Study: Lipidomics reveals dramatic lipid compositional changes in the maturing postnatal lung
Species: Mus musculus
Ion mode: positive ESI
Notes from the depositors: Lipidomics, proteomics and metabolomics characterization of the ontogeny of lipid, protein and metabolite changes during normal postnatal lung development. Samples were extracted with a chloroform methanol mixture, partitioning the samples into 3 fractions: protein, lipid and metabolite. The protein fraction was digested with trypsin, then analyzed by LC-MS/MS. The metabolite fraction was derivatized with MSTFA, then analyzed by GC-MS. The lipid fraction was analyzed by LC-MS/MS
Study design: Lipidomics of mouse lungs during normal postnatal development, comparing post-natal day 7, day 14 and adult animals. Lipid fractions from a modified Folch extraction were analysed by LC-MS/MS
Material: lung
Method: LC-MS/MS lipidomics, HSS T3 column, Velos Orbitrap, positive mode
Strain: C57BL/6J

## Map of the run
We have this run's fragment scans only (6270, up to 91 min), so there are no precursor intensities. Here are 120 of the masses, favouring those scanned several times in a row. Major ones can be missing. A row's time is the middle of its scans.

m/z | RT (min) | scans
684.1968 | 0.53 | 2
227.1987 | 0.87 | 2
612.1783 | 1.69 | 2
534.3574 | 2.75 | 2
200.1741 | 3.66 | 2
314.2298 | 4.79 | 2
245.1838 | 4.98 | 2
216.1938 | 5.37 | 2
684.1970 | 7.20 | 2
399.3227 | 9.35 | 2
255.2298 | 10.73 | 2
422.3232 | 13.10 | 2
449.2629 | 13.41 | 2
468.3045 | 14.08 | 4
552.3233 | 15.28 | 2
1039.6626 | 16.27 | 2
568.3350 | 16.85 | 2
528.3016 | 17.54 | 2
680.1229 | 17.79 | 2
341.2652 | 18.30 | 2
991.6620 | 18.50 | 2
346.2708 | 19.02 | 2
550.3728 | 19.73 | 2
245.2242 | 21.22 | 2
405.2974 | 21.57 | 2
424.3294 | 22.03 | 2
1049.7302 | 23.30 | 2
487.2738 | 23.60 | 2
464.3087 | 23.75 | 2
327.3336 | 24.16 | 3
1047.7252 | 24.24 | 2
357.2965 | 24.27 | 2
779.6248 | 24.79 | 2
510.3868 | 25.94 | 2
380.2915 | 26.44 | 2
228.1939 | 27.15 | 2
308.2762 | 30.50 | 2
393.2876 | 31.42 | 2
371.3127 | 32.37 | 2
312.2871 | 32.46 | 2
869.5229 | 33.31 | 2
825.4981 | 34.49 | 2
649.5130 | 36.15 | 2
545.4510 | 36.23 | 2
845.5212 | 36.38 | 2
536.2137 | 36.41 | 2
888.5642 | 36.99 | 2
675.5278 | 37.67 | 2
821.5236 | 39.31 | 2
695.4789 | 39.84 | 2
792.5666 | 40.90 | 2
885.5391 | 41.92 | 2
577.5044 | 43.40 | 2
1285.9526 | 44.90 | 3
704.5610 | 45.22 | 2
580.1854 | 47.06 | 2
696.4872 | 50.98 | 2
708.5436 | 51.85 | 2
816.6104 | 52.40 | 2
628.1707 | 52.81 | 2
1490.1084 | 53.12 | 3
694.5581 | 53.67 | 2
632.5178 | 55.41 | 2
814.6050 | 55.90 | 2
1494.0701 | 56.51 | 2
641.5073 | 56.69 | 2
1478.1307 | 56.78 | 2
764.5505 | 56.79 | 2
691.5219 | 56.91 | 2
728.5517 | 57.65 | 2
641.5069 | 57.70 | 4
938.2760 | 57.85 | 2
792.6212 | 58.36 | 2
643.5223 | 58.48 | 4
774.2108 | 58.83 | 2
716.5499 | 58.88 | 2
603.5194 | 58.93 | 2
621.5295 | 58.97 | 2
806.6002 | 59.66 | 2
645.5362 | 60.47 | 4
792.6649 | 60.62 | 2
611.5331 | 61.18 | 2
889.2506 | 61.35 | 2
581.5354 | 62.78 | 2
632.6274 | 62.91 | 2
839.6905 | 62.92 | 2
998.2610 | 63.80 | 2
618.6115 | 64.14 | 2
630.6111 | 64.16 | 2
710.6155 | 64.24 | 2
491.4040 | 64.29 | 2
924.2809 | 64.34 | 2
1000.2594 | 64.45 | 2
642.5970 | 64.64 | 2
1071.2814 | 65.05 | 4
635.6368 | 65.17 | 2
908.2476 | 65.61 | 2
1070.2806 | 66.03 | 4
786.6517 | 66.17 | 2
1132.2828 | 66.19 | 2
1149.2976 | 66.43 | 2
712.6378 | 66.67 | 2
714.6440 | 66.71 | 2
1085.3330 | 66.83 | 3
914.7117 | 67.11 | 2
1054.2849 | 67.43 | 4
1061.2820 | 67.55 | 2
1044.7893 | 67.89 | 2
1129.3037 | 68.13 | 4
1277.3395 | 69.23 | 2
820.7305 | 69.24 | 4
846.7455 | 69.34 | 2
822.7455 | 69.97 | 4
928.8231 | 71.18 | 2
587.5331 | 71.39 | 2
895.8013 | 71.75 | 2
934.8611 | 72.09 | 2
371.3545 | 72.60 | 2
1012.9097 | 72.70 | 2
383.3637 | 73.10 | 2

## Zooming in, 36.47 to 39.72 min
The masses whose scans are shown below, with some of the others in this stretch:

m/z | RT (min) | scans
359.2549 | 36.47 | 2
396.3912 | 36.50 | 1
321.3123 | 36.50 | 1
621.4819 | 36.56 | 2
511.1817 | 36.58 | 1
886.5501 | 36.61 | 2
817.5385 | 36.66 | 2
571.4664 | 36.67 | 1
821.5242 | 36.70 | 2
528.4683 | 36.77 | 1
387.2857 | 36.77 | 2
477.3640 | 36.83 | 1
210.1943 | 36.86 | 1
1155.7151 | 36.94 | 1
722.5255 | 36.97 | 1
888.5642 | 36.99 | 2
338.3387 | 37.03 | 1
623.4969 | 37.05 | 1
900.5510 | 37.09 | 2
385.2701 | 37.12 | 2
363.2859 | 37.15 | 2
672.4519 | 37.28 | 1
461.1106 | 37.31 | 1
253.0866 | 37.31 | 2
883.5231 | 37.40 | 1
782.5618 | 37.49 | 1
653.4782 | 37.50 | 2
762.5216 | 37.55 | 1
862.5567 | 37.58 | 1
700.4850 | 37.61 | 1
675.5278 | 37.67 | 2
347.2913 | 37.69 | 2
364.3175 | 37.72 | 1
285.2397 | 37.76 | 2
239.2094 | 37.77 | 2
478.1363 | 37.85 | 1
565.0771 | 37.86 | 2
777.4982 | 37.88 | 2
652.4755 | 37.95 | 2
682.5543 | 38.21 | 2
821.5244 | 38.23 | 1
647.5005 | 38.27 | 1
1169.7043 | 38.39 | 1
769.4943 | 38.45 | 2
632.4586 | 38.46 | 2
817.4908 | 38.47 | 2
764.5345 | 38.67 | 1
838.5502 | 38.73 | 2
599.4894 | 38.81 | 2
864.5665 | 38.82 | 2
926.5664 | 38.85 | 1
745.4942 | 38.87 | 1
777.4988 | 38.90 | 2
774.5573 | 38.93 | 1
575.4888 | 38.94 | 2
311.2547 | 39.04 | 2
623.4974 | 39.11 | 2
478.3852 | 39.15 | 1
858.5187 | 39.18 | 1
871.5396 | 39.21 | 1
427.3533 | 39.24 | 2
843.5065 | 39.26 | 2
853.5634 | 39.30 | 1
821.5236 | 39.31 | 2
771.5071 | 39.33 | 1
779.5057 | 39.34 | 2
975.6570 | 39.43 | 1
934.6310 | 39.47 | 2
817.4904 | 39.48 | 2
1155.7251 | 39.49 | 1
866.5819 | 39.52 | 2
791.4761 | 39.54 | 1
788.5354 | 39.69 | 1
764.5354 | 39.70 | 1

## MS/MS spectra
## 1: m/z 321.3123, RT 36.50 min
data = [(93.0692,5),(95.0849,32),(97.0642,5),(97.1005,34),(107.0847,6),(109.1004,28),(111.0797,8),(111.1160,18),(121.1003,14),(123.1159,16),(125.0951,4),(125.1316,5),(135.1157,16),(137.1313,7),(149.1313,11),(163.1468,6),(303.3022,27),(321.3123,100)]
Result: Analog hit: Lactobacillic acid | CCCCCCC1CC1CCCCCCCCCC(=O)O | [M+H-H2O]+ | delta +42.0470 | +C3H6. Ion formula C22H41O+.
Assigned peaks: m/z 321.3123 C22H41O+ precursor; m/z 303.3022 C22H39+ (H2O lost); m/z 163.1468 C12H19+; m/z 149.1313 C11H17+; m/z 137.1313 C10H17+; m/z 135.1157 C10H15+; m/z 125.1316 C9H17+; m/z 125.0951 C8H13O+; m/z 123.1159 C9H15+; m/z 121.1003 C9H13+; m/z 111.1160 C8H15+; m/z 111.0797 C7H11O+; m/z 109.1004 C8H13+; m/z 107.0847 C8H11+; m/z 97.1005 C7H13+; m/z 97.0642 C6H9O+; m/z 95.0849 C7H11+; m/z 93.0692 C7H9+

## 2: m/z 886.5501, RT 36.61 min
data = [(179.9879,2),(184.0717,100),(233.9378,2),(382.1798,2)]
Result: Tentatively CCC=CCC(O)C=CC=CC=CC(O)CC=CCC=CCCC(=O)OC(COC(=O)CCCCCCCCCCc1oc(CCC)c(C)c1C)COP(=O)([O-])OCC[N+](C)(C)C or a related isomer (C50H82NO11P, [M+H-H2O]+).
Assigned peaks: m/z 184.0717 C5H15NO4P+

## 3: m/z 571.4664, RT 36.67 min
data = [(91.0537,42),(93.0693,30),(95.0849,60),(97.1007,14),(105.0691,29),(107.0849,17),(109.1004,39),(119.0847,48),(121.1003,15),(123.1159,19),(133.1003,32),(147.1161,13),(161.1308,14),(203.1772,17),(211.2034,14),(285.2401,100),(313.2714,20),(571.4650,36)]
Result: The ion is C37H63O4+.
Assigned peaks: m/z 571.4650 C37H63O4+ precursor; m/z 313.2714 C19H37O3+; m/z 285.2401 C17H33O3+; m/z 211.2034 C14H27O+; m/z 203.1772 C15H23+; m/z 161.1308 C12H17+; m/z 147.1161 C11H15+; m/z 133.1003 C10H13+; m/z 123.1159 C9H15+; m/z 121.1003 C9H13+; m/z 119.0847 C9H11+; m/z 109.1004 C8H13+; m/z 107.0849 C8H11+; m/z 105.0691 C8H9+; m/z 97.1007 C7H13+; m/z 95.0849 C7H11+; m/z 93.0693 C7H9+; m/z 91.0537 C7H7+

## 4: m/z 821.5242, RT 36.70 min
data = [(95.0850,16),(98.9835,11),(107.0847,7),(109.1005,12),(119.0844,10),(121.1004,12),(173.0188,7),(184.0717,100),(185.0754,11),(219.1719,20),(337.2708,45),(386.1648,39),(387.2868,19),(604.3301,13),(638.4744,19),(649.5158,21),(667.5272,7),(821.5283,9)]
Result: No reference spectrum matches. No formula scored well. Fragments with one fitting formula: 121.1004 C9H13+, 119.0844 C9H11+, 109.1005 C8H13+, 107.0847 C8H11+, 95.0850 C7H11+.

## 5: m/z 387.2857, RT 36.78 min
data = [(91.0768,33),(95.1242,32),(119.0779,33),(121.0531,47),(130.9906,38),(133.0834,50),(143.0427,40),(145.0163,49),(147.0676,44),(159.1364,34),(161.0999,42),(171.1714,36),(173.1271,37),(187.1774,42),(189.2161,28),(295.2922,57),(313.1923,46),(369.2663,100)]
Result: The ion is C25H39O3+. A better scan would help confirm this. Some main peaks are unassigned, so the spectrum may be mixed.

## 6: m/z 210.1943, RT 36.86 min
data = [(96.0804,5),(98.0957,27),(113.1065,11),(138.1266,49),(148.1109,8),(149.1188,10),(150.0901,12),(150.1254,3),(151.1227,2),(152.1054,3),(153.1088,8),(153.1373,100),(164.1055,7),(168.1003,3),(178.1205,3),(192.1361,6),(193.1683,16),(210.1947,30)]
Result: Ion C12H24N3+, likely [M+H]+ of C12H23N3; structure open.
Assigned peaks: m/z 210.1947 C12H24N3+ precursor; m/z 193.1683 C12H21N2+ (NH3 lost); m/z 153.1373 C9H17N2+ (C3H7N lost); m/z 149.1188 C10H15N+•; m/z 138.1266 C9H16N+ (C3H8N2 lost); m/z 113.1065 C6H13N2+ (C6H11N lost); m/z 98.0957 C6H12N+; m/z 96.0804 C6H10N+

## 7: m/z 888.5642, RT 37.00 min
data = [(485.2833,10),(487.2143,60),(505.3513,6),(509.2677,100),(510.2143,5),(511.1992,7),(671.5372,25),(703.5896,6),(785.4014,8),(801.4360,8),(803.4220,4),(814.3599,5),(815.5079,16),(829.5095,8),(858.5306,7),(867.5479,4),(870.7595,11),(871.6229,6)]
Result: Tentative composition C48H84NNaO10P+.

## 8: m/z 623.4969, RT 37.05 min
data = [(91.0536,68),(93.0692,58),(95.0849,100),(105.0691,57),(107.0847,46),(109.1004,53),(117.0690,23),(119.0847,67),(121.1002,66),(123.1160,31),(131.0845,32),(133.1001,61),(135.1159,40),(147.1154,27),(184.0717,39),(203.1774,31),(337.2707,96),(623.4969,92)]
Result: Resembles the [M+H-H2O]+ spectrum of DG 36:6 (m/z 595.4721); the precursor differs by +C2H4. That gives C41H67O4+. The scaffold is a hypothesis.
Assigned peaks: m/z 623.4969 C41H67O4+ precursor; m/z 203.1774 C15H23+; m/z 147.1154 C11H15+; m/z 135.1159 C10H15+; m/z 133.1001 C10H13+; m/z 131.0845 C10H11+; m/z 123.1160 C9H15+; m/z 121.1002 C9H13+; m/z 119.0847 C9H11+; m/z 117.0690 C9H9+; m/z 109.1004 C8H13+; m/z 107.0847 C8H11+; m/z 105.0691 C8H9+; m/z 95.0849 C7H11+; m/z 93.0692 C7H9+; m/z 91.0536 C7H7+

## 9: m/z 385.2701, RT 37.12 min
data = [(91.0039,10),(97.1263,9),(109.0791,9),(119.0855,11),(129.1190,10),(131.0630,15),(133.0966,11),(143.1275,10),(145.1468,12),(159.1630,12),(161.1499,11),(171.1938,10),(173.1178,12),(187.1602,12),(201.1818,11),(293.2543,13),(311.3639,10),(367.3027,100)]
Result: The ion is C25H37O3+. A better scan would help confirm this. Some main peaks are unassigned, so the spectrum may be mixed.

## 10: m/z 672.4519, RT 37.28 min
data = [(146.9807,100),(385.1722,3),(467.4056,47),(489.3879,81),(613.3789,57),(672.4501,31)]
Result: Ion C34H68NNaO8P+, likely [M+Na]+ of C34H68NO8P; structure open.
Assigned peaks: m/z 672.4501 C34H68NNaO8P+ precursor; m/z 613.3789 C31H59NaO8P+ (C3H9N lost); m/z 489.3879 C29H54NaO4+; m/z 467.4056 C29H55O4+; m/z 146.9807 C2H5NaO4P+

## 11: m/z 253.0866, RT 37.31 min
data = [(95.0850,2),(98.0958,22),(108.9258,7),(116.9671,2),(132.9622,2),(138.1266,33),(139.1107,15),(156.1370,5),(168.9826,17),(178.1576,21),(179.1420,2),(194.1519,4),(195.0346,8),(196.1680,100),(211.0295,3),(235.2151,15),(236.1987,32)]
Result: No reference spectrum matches. No formula scored well. Fragments with one fitting formula: 139.1107 C9H15O+, 98.0958 C6H12N+.

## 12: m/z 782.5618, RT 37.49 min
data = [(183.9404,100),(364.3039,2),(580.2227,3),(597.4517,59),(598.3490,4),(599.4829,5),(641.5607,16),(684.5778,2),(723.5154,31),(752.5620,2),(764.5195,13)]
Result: Tentative composition C44H81NO8P+.

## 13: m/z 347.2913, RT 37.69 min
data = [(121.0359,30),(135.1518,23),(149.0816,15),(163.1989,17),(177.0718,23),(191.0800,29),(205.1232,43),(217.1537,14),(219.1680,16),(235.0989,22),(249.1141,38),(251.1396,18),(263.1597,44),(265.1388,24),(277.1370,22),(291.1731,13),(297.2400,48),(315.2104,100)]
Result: The ion is C23H39O2+. A better scan would help confirm this. Some main peaks are unassigned, so the spectrum may be mixed.

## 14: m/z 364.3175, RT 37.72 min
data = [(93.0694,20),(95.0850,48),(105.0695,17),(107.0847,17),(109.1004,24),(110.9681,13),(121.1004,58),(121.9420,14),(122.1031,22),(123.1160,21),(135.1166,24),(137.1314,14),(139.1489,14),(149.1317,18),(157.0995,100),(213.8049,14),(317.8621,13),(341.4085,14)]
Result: The ion is C23H42NO2+.
Assigned peaks: m/z 157.0995 C12H13+; m/z 149.1317 C11H17+; m/z 137.1314 C10H17+; m/z 135.1166 C10H15+; m/z 123.1160 C9H15+; m/z 121.1004 C9H13+; m/z 109.1004 C8H13+; m/z 107.0847 C8H11+; m/z 105.0695 C8H9+; m/z 95.0850 C7H11+; m/z 93.0694 C7H9+

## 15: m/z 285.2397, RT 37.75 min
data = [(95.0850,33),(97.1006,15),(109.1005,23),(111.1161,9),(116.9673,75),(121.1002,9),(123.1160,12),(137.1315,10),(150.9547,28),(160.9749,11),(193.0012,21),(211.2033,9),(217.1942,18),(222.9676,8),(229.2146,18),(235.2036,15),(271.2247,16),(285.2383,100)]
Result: Tentative composition C17H33O3+.
Assigned peaks: m/z 285.2383 C17H33O3+ precursor; m/z 271.2247 C16H31O3+ (CH2 lost); m/z 235.2036 C16H27O+; m/z 229.2146 C14H29O2+ (C3H4O lost); m/z 217.1942 C16H25+; m/z 211.2033 C14H27O+ (C3H6O2 lost); m/z 137.1315 C10H17+; m/z 123.1160 C9H15+; m/z 121.1002 C9H13+; m/z 111.1161 C8H15+; m/z 109.1005 C8H13+; m/z 97.1006 C7H13+; m/z 95.0850 C7H11+

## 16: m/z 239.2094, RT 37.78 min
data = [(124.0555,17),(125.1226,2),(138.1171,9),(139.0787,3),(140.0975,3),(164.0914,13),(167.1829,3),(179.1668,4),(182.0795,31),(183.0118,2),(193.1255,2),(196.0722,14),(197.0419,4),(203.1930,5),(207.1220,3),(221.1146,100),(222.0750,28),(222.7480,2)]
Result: The ion is C14H27N2O+. A better scan would help confirm this. Some main peaks are unassigned, so the spectrum may be mixed.

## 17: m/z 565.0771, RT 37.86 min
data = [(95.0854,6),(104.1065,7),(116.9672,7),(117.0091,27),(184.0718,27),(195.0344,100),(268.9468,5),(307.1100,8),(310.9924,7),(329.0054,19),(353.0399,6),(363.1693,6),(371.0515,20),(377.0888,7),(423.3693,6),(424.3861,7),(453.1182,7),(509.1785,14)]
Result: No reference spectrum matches. No formula scored well. Fragments with one fitting formula: 104.1065 C5H14NO+, 95.0854 C7H11+.

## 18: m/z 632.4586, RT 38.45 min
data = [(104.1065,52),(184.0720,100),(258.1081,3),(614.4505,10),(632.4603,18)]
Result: A weak lead: LPC 26:2, C34H66NO7P, [M+H]+.
Assigned peaks: m/z 632.4603 C34H67NO7P+ precursor; m/z 614.4505 C34H65NO6P+ (H2O lost); m/z 184.0720 C5H15NO4P+; m/z 104.1065 C5H14NO+

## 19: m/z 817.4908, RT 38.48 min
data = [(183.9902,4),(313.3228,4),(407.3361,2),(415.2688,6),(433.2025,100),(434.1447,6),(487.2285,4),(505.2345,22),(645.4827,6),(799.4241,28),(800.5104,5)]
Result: Tentative composition C44H75NaO10P+.

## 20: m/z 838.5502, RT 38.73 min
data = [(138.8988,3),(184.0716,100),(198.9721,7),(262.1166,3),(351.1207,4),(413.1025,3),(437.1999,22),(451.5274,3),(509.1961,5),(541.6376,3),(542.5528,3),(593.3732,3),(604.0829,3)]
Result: Ion C46H81NO10P+, likely [M]+ of C46H81NO10P; structure open.
Assigned peaks: m/z 184.0716 C5H15NO4P+

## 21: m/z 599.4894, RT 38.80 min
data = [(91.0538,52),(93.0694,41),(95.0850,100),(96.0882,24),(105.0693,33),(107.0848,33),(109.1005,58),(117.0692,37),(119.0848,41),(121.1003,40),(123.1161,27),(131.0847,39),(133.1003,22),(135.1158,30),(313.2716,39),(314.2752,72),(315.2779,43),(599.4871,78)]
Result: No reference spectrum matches. No formula scored well. Fragments with one fitting formula: 135.1158 C10H15+, 133.1003 C10H13+, 131.0847 C10H11+, 123.1161 C9H15+, 121.1003 C9H13+, 119.0848 C9H11+, 117.0692 C9H9+, 109.1005 C8H13+, 107.0848 C8H11+, 105.0693 C8H9+, 95.0850 C7H11+, 93.0694 C7H9+, 91.0538 C7H7+. Often a marker: 91.0538 (benzyl or tropylium); isomers are possible.

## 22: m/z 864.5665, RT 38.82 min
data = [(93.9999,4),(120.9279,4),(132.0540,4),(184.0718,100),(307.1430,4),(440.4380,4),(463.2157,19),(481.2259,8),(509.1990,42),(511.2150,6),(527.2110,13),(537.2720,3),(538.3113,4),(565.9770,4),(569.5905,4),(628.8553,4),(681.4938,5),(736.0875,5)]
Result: Tentative composition C48H83NO10P+.
Assigned peaks: m/z 681.4938 C43H70O4P+; m/z 184.0718 C5H15NO4P+

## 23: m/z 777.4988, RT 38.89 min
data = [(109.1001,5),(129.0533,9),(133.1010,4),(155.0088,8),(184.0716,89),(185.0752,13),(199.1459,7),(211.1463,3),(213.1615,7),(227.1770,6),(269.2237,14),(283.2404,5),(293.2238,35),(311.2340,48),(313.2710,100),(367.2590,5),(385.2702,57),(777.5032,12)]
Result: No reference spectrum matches. No formula scored well. Fragments with one fitting formula: 129.0533 C6H9O3+, 109.1001 C8H13+.

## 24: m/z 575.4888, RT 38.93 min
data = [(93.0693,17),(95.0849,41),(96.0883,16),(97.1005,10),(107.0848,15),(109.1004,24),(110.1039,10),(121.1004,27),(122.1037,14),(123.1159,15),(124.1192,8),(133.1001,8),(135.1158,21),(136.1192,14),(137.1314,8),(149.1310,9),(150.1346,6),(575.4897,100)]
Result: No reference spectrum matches. No formula scored well. Fragments with one fitting formula: 149.1310 C11H17+, 137.1314 C10H17+, 135.1158 C10H15+, 133.1001 C10H13+, 123.1159 C9H15+, 121.1004 C9H13+, 109.1004 C8H13+, 107.0848 C8H11+, 97.1005 C7H13+, 95.0849 C7H11+, 93.0693 C7H9+.

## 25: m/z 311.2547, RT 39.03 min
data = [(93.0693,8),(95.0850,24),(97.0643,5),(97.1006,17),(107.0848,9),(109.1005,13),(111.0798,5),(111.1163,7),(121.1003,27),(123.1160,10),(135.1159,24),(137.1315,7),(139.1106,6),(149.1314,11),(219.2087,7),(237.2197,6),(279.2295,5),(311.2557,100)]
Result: The ion is C19H35O3+.
Assigned peaks: m/z 311.2557 C19H35O3+ precursor; m/z 279.2295 C18H31O2+ (CH4O lost); m/z 237.2197 C16H29O+ (C3H6O2 lost); m/z 219.2087 C16H27+ (C3H8O3 lost); m/z 149.1314 C11H17+; m/z 139.1106 C9H15O+; m/z 137.1315 C10H17+; m/z 135.1159 C10H15+; m/z 123.1160 C9H15+; m/z 121.1003 C9H13+; m/z 111.1163 C8H15+; m/z 111.0798 C7H11O+; m/z 109.1005 C8H13+; m/z 107.0848 C8H11+; m/z 97.1006 C7H13+; m/z 97.0643 C6H9O+; m/z 95.0850 C7H11+; m/z 93.0693 C7H9+

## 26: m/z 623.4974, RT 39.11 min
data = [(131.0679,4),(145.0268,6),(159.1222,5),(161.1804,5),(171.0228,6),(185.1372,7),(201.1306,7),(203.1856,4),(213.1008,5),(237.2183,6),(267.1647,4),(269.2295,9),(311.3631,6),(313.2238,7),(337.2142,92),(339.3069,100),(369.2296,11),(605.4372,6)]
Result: The ion is C41H67O4+. A better scan would help confirm this.

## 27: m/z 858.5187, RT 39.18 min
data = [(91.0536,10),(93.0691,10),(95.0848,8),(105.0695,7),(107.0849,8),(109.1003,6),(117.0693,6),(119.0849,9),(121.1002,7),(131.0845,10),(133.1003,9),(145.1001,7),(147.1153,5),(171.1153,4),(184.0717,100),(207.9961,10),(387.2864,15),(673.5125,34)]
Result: Lipid: PS 42:9 (C48H76NO10P, [M+H]+).
Assigned peaks: m/z 387.2864 C25H39O3+; m/z 171.1153 C13H15+; m/z 147.1153 C11H15+; m/z 145.1001 C11H13+; m/z 133.1003 C10H13+; m/z 131.0845 C10H11+; m/z 121.1002 C9H13+; m/z 119.0849 C9H11+; m/z 117.0693 C9H9+; m/z 109.1003 C8H13+; m/z 107.0849 C8H11+; m/z 105.0695 C8H9+; m/z 95.0848 C7H11+; m/z 93.0691 C7H9+; m/z 91.0536 C7H7+

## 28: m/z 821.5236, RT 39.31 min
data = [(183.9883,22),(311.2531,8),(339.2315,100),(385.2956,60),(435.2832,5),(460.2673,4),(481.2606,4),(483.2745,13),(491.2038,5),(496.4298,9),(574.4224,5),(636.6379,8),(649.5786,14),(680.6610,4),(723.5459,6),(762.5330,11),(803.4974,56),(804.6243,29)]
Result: Tentative composition C46H78O10P+. A better scan would help confirm this.

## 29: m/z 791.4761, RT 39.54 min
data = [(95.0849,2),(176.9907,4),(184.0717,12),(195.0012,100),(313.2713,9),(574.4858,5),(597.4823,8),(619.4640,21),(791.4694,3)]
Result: Ion C42H73NaO10P+, likely [M+Na]+ of C42H73O10P; structure open.
Assigned peaks: m/z 791.4694 C42H73NaO10P+ precursor; m/z 313.2713 C19H37O3+; m/z 195.0012 C3H9NaO6P+; m/z 176.9907 C3H7NaO5P+

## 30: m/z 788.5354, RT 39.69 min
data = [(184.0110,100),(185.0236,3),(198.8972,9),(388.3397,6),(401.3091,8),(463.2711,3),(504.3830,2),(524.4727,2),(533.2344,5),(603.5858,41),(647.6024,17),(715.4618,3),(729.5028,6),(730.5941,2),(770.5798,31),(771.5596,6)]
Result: Tentative composition C42H79NO10P+.
Assigned peaks: m/z 729.5028 C40H74O9P+ (C2H5NO lost); m/z 388.3397 C22H46NO4+

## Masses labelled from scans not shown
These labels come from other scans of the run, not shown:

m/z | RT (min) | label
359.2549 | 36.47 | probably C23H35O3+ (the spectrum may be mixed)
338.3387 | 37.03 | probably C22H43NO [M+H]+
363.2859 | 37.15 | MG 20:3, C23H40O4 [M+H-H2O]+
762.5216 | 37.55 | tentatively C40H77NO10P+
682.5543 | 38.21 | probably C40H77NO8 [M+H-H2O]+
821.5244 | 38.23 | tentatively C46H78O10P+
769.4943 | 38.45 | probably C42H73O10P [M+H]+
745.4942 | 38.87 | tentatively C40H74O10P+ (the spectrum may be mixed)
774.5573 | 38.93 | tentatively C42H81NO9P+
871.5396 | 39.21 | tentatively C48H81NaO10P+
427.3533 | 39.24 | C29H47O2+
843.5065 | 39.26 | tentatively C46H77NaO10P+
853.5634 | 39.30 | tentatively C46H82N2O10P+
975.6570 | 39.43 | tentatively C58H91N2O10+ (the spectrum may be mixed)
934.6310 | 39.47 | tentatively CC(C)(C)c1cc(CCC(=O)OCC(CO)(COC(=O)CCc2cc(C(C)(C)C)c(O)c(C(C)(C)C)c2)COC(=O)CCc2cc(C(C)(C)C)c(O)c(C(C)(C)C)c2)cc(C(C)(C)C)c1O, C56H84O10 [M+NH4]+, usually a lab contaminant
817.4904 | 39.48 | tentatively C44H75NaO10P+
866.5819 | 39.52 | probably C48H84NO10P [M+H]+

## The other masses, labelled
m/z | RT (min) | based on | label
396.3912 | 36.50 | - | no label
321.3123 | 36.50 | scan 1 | C22H41O+
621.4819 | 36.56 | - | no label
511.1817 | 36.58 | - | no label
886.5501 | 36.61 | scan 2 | tentatively CCC=CCC(O)C=CC=CC=CC(O)CC=CCC=CCCC(=O)OC(COC(=O)CCCCCCCCCCc1oc(CCC)c(C)c1C)COP(=O)([O-])OCC[N+](C)(C)C or an isomer, C50H82NO11P [M+H-H2O]+
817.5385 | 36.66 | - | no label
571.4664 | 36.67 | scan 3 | C37H63O4+
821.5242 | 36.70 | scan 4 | no label
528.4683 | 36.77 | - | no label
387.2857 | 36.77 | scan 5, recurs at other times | probably C25H39O3+ (the spectrum may be mixed) (perhaps background, or a peak's tail)
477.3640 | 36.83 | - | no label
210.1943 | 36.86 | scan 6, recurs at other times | probably C12H23N3 [M+H]+ (perhaps background, or a peak's tail)
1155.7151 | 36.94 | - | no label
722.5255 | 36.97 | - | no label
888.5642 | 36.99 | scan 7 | tentatively C48H84NNaO10P+
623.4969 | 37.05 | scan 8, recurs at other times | C41H67O4+ (perhaps background, or a peak's tail)
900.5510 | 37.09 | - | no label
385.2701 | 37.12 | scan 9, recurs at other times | probably C25H37O3+ (the spectrum may be mixed) (perhaps background, or a peak's tail)
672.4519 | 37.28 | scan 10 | probably C34H68NO8P [M+Na]+
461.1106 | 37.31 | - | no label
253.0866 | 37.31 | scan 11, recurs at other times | no label (perhaps background, or a peak's tail)
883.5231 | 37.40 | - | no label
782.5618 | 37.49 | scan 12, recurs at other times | tentatively C44H81NO8P+ (perhaps background, or a peak's tail)
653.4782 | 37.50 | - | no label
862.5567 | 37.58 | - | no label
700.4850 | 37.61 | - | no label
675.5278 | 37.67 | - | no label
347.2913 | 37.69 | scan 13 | probably C23H39O2+ (the spectrum may be mixed)
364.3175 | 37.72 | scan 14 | C23H42NO2+
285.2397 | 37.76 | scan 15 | tentatively C17H33O3+
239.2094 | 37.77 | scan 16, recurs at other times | probably C14H27N2O+ (the spectrum may be mixed) (perhaps background, or a peak's tail)
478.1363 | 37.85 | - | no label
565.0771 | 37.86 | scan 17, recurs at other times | no label (perhaps background, or a peak's tail)
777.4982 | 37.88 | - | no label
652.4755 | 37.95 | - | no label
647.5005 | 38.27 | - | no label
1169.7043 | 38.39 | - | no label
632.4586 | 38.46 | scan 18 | tentatively LPC 26:2, C34H66NO7P [M+H]+
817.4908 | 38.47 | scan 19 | tentatively C44H75NaO10P+
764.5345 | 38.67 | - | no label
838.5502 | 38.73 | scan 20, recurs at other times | probably C46H81NO10P [M]+ (perhaps background, or a peak's tail)
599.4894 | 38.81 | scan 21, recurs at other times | no label (perhaps background, or a peak's tail)
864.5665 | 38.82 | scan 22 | tentatively C48H83NO10P+
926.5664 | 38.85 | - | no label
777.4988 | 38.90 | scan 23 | no label
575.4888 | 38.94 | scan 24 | no label
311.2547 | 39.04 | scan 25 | C19H35O3+
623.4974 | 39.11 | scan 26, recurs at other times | probably C41H67O4+ (perhaps background, or a peak's tail)
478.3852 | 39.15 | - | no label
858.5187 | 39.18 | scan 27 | PS 42:9, C48H76NO10P [M+H]+
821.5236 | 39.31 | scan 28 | tentatively C46H78O10P+
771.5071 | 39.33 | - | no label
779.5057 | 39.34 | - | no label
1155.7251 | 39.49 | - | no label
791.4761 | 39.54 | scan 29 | probably C42H73O10P [M+Na]+
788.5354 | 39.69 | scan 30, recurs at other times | tentatively C42H79NO10P+ (perhaps background, or a peak's tail)
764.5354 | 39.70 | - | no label